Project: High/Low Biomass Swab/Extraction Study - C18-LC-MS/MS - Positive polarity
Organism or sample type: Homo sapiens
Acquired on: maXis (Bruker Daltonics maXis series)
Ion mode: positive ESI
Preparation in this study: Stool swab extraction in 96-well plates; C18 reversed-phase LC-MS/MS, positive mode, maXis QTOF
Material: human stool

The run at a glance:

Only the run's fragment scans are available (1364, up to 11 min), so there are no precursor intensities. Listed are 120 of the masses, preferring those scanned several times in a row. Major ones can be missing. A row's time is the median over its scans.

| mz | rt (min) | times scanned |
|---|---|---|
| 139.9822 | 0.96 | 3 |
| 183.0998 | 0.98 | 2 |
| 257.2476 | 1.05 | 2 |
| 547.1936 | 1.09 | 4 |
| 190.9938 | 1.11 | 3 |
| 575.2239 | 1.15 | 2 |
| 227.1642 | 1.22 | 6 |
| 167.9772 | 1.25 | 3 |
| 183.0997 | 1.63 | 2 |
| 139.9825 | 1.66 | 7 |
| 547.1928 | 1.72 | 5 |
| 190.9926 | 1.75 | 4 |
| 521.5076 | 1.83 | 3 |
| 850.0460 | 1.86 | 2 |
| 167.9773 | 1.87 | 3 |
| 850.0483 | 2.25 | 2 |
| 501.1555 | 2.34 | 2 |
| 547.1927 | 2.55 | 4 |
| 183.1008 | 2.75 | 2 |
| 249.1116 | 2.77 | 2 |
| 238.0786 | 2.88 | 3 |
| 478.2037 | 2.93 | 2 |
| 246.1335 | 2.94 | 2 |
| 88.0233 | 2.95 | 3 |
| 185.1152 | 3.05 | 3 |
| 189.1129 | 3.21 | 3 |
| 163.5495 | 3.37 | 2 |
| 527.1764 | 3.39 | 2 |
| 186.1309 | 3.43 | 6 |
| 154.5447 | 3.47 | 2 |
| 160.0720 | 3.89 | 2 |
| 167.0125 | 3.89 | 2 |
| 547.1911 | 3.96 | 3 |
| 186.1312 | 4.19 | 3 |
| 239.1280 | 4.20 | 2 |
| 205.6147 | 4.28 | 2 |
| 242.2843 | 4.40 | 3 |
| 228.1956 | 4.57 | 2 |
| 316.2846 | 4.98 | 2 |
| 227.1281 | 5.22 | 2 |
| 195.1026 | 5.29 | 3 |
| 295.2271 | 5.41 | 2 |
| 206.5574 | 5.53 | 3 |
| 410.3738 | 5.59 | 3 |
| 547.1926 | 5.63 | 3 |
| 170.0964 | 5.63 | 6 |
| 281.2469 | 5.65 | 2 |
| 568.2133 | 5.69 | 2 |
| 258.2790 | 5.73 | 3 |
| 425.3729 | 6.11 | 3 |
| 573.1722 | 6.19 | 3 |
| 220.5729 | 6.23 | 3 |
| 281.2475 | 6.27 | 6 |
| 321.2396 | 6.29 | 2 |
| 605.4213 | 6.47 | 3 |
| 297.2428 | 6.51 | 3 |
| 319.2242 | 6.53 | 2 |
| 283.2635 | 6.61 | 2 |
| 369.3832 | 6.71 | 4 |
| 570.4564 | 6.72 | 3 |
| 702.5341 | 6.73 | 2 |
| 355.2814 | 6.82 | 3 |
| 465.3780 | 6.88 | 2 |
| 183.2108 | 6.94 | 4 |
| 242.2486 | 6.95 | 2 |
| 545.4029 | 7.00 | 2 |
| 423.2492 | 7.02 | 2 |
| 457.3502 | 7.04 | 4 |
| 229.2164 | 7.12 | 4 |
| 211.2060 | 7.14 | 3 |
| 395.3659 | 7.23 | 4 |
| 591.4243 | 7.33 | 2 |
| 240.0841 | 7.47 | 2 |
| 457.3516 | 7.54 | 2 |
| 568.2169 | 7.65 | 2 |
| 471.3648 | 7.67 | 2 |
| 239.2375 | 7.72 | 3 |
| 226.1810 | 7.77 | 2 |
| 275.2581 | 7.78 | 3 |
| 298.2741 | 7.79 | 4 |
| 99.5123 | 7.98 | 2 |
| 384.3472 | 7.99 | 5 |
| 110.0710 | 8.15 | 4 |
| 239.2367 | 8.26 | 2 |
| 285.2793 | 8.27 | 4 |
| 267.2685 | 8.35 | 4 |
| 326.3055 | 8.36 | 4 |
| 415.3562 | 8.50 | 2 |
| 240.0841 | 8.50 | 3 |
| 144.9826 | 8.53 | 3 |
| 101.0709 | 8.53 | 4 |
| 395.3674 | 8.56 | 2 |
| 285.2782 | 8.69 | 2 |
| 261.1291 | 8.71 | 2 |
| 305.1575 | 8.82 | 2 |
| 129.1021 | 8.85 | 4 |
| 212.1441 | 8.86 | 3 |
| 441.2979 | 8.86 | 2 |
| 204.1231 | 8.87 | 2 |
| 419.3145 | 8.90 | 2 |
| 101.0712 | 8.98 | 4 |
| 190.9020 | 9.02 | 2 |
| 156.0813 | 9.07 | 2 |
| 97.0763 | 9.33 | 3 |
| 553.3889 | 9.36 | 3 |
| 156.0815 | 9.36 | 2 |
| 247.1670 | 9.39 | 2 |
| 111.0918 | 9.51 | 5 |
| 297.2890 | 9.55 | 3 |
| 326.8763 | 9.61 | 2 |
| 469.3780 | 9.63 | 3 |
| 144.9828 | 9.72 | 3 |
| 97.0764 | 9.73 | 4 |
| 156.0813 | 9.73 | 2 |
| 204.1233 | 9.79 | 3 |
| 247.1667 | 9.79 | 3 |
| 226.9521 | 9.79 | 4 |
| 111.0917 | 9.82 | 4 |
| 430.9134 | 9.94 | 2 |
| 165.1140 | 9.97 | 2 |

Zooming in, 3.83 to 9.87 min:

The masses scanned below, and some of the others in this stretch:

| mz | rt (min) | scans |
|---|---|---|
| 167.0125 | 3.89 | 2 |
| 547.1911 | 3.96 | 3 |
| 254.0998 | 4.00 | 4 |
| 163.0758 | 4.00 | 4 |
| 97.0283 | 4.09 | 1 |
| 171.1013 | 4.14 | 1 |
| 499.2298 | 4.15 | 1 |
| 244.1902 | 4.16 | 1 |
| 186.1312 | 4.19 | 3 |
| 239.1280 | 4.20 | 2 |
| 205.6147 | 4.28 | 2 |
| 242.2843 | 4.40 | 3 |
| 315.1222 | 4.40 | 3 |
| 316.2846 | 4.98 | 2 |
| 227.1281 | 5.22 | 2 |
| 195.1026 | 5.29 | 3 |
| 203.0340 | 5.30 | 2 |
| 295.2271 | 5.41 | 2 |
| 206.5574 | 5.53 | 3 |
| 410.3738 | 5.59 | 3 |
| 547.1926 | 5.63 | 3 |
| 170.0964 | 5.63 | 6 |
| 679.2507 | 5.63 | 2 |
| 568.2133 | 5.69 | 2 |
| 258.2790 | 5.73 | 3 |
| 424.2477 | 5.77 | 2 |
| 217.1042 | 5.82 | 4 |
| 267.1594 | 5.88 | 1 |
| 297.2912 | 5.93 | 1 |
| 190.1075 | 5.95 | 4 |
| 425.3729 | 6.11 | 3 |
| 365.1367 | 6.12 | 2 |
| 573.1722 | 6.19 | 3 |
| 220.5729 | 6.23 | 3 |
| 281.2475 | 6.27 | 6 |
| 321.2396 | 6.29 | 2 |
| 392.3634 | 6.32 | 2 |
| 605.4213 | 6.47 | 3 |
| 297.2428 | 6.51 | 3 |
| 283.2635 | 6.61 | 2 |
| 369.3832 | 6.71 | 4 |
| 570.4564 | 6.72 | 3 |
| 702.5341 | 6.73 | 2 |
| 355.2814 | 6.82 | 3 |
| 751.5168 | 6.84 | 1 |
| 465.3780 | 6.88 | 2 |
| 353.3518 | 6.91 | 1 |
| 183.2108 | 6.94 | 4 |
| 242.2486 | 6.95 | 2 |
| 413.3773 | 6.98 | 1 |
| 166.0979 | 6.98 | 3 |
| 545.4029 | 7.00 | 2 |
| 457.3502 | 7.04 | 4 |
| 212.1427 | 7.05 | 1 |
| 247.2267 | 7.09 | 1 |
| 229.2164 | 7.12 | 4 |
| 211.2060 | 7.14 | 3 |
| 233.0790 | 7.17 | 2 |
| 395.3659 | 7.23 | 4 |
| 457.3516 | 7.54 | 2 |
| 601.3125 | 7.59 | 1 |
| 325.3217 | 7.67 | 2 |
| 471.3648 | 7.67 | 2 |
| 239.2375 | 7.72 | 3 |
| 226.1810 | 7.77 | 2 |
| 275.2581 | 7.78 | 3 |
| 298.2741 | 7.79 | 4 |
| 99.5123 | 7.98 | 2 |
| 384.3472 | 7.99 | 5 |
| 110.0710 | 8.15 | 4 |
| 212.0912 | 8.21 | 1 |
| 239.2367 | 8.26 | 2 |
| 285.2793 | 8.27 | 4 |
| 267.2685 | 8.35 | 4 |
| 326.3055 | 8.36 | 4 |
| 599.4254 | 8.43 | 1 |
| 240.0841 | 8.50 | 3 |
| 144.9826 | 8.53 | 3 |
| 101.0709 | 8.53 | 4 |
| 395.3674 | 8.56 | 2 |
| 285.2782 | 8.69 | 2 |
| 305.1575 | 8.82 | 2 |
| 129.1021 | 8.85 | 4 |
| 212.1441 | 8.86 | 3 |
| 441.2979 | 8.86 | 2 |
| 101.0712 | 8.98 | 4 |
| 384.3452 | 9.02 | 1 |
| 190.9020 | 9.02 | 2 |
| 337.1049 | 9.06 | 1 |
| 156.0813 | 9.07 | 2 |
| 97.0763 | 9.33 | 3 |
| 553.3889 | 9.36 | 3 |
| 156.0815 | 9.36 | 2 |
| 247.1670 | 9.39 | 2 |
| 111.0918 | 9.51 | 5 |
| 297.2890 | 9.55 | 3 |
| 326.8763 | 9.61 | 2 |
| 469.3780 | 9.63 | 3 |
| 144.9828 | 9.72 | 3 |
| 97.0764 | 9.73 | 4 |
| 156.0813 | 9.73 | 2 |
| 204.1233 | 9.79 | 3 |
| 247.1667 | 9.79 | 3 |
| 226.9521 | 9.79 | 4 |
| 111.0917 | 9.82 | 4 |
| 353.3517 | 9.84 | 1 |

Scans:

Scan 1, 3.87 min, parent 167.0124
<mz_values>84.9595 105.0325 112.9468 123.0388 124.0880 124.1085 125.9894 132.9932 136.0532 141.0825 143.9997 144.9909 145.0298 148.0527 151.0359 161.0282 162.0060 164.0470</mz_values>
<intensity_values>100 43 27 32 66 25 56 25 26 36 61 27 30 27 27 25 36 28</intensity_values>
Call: Unknown.

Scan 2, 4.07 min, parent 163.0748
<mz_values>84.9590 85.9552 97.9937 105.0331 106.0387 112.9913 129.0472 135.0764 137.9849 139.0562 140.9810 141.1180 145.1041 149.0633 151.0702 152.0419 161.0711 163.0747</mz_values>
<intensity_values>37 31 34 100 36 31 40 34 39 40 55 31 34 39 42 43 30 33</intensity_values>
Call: Tentative composition C10H11O2+. A better scan would help confirm this. Some main peaks are unassigned, so the spectrum may be mixed.

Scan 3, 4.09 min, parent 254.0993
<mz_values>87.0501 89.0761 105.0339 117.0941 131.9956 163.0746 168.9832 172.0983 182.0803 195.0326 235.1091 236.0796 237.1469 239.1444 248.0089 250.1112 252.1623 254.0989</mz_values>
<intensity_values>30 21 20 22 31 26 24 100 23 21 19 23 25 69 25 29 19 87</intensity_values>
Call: Tentative composition C10H17NNaO5+. A better scan would help confirm this. Some main peaks are unassigned, so the spectrum may be mixed.

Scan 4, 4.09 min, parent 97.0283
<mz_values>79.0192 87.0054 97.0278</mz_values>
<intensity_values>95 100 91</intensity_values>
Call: Tentative composition C5H5O2+. May be an in-source fragment.

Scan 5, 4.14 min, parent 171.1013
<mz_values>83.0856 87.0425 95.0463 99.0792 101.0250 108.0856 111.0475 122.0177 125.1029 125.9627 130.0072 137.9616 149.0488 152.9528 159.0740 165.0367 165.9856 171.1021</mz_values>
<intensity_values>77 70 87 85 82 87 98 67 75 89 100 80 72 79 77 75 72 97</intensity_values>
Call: Ion formula C9H15O3+; adduct and structure open. A better scan would help confirm this. Some main peaks are unassigned, so the spectrum may be mixed.

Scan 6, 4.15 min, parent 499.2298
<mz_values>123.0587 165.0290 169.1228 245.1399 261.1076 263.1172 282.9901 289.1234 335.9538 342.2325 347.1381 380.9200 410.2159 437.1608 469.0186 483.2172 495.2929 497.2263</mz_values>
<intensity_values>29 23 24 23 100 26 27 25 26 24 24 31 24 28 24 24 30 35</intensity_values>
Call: Tentative composition C26H36NaO8+. A better scan would help confirm this. Some main peaks are unassigned, so the spectrum may be mixed.

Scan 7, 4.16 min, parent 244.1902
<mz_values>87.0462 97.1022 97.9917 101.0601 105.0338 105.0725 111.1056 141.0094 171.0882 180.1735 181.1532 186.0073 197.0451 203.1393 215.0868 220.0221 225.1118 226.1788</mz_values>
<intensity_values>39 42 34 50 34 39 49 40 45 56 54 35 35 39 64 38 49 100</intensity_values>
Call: Tentative composition C13H26NO3+. Some main peaks are unassigned, so the spectrum may be mixed.

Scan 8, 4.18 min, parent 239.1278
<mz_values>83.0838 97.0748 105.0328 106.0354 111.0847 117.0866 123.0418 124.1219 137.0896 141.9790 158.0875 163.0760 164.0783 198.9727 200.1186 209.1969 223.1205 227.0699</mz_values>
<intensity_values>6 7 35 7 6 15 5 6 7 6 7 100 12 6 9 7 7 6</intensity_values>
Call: Likely formula C13H18O4 ([M+H]+, ion C13H19O4+). Estimated probability 0.88. Likely class: Benzene and substituted derivatives.
Peaks:
  163.0760 C10H11O2+
  105.0328 C7H5O+
Structure candidates for C13H18O4 [M+H]+, most likely first:
  0.38 1-(2-hydroxypropoxy)propan-2-yl benzoate, CC(O)COCC(C)OC(=O)c1ccccc1
  0.12 1-(1-hydroxypropan-2-yloxy)propan-2-yl benzoate, CC(CO)OCC(C)OC(=O)c1ccccc1
  0.50 other

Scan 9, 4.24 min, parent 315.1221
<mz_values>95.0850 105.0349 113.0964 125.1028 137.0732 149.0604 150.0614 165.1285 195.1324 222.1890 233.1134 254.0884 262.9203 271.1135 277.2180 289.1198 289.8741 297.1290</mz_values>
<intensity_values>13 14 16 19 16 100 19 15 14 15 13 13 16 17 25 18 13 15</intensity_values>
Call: Ion formula C18H19O5+; adduct and structure open. A better scan would help confirm this. Some main peaks are unassigned, so the spectrum may be mixed.

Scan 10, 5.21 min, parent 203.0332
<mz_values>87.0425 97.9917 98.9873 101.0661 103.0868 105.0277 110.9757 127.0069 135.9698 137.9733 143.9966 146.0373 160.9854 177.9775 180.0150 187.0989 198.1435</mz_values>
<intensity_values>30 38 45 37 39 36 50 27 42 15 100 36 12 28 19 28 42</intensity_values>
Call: Precursor loses C3H6 to 160.9854. Ranked ion formulas (unconfirmed): C6H8ClN4O2+ 0.17.

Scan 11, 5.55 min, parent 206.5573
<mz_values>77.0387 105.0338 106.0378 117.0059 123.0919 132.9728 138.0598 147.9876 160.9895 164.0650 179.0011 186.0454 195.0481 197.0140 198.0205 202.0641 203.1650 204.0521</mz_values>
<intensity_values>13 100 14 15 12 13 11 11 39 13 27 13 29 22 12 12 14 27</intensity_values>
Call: No confident match or formula.

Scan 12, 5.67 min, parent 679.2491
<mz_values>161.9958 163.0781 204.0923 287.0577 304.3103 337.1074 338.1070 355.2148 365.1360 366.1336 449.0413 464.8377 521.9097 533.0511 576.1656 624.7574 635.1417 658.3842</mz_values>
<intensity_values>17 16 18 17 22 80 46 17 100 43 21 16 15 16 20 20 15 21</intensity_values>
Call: Tentative composition C38H40NaO10+. This ion alone may not settle the call.

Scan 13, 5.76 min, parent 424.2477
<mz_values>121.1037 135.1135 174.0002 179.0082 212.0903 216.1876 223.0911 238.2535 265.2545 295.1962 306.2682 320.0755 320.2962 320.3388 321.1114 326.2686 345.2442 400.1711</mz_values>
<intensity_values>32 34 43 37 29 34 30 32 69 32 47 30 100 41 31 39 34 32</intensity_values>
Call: Precursor loses H3PO4 to 326.2686.

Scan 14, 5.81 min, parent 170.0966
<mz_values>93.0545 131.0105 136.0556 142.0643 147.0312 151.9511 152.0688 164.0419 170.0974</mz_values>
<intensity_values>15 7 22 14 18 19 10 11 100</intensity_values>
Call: Tentative composition C12H12N+.

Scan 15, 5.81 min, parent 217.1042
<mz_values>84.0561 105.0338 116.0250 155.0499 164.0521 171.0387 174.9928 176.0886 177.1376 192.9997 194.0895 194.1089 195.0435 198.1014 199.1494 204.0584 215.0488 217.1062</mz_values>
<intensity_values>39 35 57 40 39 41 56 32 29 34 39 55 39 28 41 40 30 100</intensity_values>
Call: Unassigned.

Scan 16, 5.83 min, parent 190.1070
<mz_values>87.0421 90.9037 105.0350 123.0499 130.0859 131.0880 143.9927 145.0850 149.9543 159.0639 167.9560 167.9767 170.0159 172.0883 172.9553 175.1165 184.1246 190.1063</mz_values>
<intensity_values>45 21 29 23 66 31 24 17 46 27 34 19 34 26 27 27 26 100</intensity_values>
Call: Tentative composition C8H16NO4+. A better scan would help confirm this. Some main peaks are unassigned, so the spectrum may be mixed.

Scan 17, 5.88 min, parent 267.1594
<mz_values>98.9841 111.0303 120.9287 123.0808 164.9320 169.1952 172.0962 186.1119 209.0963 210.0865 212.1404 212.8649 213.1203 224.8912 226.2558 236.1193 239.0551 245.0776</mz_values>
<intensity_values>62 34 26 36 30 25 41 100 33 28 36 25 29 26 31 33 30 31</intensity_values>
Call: No confident match or formula.

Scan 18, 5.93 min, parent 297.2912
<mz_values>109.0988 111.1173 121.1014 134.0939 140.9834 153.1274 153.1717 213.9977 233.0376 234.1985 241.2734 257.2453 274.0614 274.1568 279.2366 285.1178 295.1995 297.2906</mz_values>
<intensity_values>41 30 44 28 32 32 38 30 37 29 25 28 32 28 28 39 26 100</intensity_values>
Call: Small ions: 111.1173 C8H15+.

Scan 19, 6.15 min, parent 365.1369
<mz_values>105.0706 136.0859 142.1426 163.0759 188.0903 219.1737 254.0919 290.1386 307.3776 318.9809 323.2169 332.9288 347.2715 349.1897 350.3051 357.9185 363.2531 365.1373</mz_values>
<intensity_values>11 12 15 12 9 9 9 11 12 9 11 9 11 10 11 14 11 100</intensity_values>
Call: Tentative composition C20H22NaO5+. This ion alone may not settle the call.

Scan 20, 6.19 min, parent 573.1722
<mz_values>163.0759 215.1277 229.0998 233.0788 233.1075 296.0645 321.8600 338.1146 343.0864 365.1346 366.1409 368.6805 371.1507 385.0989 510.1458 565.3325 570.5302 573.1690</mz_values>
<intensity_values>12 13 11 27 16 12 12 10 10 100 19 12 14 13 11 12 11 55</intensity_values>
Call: Likely formula C30H30O10 ([M+Na]+, ion C30H30NaO10+). This ion alone may not settle the call. Estimated probability 0.85.
Peaks:
  573.1690 C30H30NaO10+ (precursor)
  371.1507 C21H23O6+
  215.1277 C11H19O4+
  163.0759 C10H11O2+

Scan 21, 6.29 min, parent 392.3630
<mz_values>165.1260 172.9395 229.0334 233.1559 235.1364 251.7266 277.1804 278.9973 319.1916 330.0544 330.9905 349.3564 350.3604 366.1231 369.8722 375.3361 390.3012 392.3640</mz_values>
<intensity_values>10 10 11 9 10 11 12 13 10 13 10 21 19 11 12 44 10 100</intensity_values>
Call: Precursor loses NH3 to 375.3361, HNCO to 349.3564.

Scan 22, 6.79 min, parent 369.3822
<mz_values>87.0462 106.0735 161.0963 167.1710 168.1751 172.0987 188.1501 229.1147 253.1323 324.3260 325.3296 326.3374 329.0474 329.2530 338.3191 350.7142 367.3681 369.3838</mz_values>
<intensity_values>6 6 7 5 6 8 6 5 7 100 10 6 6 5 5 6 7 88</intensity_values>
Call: Tentative composition C23H49N2O+. Estimated probability 0.52.
Peaks:
  369.3838 C23H49N2O+ (precursor)
  324.3260 C21H42NO+
  168.1751 C11H22N+
Structure candidates for C23H48N2O [M+H]+, most likely first:
  0.47 Stearamidopropyl dimethylamine, CCCCCCCCCCCCCCCCCC(=O)NCCCN(C)C
  0.53 other

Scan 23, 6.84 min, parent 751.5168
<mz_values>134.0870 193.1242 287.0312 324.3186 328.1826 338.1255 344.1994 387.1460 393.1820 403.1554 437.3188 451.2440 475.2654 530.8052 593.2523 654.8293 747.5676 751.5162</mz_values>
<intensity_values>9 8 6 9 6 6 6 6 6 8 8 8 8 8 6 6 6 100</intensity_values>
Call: Tentative composition C37H76NaO13+. This ion alone may not settle the call.

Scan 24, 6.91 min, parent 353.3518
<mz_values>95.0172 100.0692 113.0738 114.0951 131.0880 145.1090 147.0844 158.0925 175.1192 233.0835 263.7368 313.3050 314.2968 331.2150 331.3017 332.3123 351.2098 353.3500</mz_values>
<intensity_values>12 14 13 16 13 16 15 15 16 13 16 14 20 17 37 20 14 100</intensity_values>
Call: No annotation.

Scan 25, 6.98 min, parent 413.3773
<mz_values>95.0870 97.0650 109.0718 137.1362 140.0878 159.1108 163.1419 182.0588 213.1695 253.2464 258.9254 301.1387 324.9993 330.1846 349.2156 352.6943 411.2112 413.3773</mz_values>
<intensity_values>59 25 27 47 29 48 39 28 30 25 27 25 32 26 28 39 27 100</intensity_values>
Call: Tentative composition C29H49O+. Some main peaks are unassigned, so the spectrum may be mixed.

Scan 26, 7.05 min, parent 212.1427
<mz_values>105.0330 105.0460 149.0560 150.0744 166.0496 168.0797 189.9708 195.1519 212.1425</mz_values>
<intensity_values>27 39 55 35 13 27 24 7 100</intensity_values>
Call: Tentative composition C15H18N+. A better scan would help confirm this. Some main peaks are unassigned, so the spectrum may be mixed.

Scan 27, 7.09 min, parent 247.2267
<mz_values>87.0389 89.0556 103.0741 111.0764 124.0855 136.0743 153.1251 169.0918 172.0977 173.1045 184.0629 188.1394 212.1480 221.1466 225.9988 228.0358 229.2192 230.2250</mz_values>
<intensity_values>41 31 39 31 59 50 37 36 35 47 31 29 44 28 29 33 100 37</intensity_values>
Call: Tentative composition C14H31O3+. A better scan would help confirm this. Some main peaks are unassigned, so the spectrum may be mixed.

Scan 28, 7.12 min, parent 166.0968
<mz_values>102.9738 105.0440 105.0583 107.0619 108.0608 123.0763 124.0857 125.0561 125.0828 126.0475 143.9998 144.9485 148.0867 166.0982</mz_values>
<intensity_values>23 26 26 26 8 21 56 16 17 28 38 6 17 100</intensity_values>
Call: Likely formula C8H11N3O ([M+H]+, ion C8H12N3O+). A better scan would help confirm this. Estimated probability 0.86.
Peaks:
  166.0982 C8H12N3O+ (precursor)
  148.0867 C8H10N3+
  124.0857 C6H10N3+
  107.0619 C6H7N2+
  105.0440 C6H5N2+

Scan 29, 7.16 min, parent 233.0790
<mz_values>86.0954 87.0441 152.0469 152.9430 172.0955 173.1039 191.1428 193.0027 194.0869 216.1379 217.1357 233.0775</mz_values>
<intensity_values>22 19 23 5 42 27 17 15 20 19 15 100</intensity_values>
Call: Small ions: 87.0441 C4H7O2+, 86.0954 C5H12N+. Often a marker: 86.0954 (leucine or isoleucine immonium); isomers are possible.

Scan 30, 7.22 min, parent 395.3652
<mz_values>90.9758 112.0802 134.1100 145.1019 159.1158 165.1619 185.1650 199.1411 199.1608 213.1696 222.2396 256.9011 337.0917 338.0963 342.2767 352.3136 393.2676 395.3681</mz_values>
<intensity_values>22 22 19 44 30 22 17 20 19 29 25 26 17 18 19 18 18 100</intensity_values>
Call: Tentative composition C29H47+. A better scan would help confirm this. Some main peaks are unassigned, so the spectrum may be mixed.

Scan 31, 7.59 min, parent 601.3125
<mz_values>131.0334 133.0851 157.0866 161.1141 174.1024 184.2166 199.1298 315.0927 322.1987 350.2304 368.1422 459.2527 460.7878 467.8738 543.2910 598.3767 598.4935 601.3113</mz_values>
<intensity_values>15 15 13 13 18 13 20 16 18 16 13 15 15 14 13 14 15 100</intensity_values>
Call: Tentative composition C28H51NaO10P+. This ion alone may not settle the call.

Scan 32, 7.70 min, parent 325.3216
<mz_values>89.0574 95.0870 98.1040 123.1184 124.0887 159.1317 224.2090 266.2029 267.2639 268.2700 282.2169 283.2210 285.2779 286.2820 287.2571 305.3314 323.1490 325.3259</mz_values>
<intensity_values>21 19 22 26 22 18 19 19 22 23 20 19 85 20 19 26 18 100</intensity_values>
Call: Small ions: 123.1184 C9H15+, 95.0870 C7H11+.

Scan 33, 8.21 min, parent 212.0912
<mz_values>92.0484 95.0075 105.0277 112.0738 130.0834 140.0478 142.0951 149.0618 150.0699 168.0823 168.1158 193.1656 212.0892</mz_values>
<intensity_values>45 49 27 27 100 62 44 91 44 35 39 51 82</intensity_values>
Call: Tentative composition C8H15NNaO4+. This ion alone may not settle the call.

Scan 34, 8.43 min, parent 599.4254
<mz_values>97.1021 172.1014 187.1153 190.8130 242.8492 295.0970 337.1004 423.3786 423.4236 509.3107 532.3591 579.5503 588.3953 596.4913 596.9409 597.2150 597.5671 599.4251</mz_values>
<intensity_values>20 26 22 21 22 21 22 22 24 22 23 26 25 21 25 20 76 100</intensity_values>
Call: Small ions: 97.1021 C7H13+.

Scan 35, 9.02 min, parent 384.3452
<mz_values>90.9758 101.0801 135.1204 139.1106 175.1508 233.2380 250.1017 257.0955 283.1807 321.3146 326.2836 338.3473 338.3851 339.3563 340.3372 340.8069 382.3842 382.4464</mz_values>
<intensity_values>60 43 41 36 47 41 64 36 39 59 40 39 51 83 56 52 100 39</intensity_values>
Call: Tentative composition C23H46NO3+. A better scan would help confirm this. Some main peaks are unassigned, so the spectrum may be mixed.

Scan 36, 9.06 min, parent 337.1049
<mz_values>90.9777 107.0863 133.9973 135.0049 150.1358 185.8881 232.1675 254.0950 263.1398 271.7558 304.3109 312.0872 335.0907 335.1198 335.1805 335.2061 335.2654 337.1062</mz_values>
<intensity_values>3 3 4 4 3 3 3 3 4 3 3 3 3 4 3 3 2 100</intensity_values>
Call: Tentative composition C18H18NaO5+. This ion alone may not settle the call.

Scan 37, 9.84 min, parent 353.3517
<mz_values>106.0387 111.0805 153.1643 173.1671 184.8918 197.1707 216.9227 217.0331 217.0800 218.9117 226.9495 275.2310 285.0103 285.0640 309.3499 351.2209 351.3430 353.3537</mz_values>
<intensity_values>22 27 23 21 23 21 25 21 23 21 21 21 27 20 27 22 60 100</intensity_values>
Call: Small ions: 153.1643 C11H21+.

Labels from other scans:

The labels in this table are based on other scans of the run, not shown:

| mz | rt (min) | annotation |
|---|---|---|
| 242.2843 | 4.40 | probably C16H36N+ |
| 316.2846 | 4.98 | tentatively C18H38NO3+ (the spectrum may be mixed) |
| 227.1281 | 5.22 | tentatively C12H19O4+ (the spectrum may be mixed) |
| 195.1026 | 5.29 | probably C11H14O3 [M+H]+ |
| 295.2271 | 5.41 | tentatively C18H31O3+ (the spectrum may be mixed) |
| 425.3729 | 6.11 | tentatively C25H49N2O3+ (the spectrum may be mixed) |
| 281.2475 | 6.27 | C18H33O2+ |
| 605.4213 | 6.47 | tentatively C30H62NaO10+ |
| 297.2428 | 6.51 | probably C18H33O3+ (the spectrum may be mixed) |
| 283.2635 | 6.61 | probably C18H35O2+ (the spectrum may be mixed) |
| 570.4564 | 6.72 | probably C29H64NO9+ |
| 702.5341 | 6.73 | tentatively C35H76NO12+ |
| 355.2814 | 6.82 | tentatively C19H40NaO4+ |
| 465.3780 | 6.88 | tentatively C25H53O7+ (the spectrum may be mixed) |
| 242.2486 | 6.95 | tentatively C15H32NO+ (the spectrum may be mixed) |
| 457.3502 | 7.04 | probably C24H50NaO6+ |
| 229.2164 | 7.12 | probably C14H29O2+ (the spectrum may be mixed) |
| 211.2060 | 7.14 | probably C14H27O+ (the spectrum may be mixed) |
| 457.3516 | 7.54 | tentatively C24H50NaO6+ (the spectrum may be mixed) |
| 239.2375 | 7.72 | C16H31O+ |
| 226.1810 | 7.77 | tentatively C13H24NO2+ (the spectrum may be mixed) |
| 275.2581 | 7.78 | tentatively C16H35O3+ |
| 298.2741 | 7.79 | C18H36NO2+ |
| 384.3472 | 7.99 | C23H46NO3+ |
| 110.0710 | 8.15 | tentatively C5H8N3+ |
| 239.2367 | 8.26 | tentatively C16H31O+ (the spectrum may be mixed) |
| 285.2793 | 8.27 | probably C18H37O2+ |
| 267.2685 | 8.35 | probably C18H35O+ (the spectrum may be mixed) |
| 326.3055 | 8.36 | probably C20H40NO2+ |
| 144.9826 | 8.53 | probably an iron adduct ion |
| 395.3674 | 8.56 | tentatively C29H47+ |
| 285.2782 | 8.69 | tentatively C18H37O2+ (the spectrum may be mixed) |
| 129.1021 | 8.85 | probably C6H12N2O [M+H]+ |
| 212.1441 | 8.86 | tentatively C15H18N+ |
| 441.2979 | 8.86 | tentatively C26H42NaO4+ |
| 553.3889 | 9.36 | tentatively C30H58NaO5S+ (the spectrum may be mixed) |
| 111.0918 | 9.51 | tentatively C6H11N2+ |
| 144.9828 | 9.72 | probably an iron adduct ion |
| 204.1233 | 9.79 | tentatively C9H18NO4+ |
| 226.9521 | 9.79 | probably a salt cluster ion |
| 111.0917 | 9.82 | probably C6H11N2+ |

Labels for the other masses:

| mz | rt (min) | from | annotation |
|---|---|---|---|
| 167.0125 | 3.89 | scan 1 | unknown |
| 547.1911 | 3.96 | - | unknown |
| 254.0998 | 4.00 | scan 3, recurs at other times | tentatively C10H17NNaO5+ (the spectrum may be mixed) (perhaps background, or a peak's tail) |
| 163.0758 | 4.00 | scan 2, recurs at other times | tentatively C10H11O2+ (the spectrum may be mixed) (perhaps background, or a peak's tail) |
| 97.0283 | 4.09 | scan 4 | tentatively C5H5O2+ |
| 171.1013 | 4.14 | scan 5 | probably C9H15O3+ (the spectrum may be mixed) |
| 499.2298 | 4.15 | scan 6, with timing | probably [2M+Na]+ of the molecule that gives 239.1280 (C13H18O4) |
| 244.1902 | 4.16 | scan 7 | tentatively C13H26NO3+ (the spectrum may be mixed) |
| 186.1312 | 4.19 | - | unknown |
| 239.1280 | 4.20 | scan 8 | probably C13H18O4 [M+H]+ |
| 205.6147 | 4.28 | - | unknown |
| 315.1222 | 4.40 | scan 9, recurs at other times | probably C18H19O5+ (the spectrum may be mixed) (perhaps background, or a peak's tail) |
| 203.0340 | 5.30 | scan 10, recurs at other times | unknown (perhaps background, or a peak's tail) |
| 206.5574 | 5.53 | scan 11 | unknown |
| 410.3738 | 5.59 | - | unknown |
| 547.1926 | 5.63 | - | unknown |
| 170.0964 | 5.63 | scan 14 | tentatively C12H12N+ |
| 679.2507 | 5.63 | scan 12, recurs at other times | tentatively C38H40NaO10+ (perhaps background, or a peak's tail) |
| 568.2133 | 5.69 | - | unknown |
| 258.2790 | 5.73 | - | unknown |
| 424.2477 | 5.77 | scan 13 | unknown |
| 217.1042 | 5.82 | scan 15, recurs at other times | unknown (perhaps background, or a peak's tail) |
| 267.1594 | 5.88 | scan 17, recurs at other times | unknown (perhaps background, or a peak's tail) |
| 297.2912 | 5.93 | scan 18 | unknown |
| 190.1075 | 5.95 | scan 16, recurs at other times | tentatively C8H16NO4+ (the spectrum may be mixed) (perhaps background, or a peak's tail) |
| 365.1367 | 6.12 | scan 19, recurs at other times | tentatively C20H22NaO5+ (perhaps background, or a peak's tail) |
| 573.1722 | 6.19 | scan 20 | probably C30H30O10 [M+Na]+ |
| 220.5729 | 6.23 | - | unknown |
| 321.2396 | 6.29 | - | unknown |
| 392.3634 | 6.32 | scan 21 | unknown |
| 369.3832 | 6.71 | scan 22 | tentatively C23H49N2O+ |
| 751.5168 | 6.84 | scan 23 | tentatively C37H76NaO13+ |
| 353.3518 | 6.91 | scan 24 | unknown |
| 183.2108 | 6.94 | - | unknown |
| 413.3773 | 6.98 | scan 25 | tentatively C29H49O+ (the spectrum may be mixed) |
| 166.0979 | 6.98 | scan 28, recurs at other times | probably C8H11N3O [M+H]+ (perhaps background, or a peak's tail) |
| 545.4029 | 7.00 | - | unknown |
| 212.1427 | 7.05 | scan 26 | tentatively C15H18N+ (the spectrum may be mixed) |
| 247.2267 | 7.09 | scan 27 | tentatively C14H31O3+ (the spectrum may be mixed) |
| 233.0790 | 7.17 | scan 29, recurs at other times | unknown (perhaps background, or a peak's tail) |
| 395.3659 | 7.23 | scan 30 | tentatively C29H47+ (the spectrum may be mixed) |
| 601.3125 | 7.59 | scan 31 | tentatively C28H51NaO10P+ |
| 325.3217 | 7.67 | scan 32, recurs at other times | unknown (perhaps background, or a peak's tail) |
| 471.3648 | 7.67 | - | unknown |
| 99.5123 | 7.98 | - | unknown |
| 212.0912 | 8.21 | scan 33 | tentatively C8H15NNaO4+ |
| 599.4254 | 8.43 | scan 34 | unknown |
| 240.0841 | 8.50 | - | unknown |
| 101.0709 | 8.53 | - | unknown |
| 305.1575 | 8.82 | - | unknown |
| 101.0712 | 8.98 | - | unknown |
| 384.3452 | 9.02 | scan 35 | tentatively C23H46NO3+ (the spectrum may be mixed) |
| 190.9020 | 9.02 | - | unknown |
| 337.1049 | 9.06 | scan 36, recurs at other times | tentatively C18H18NaO5+ (perhaps background, or a peak's tail) |
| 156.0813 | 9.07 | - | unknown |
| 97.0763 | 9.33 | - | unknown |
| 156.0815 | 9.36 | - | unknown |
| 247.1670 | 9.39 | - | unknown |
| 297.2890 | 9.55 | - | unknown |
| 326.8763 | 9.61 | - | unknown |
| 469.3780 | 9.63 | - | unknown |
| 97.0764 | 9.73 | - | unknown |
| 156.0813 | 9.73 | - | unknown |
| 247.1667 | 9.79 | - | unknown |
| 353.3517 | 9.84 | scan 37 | unknown |

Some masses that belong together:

- At 4.20 min, 2 masses probably come from one molecule, C13H18O4: 239.1280 [M+H]+ and 499.2298 [2M+Na]+.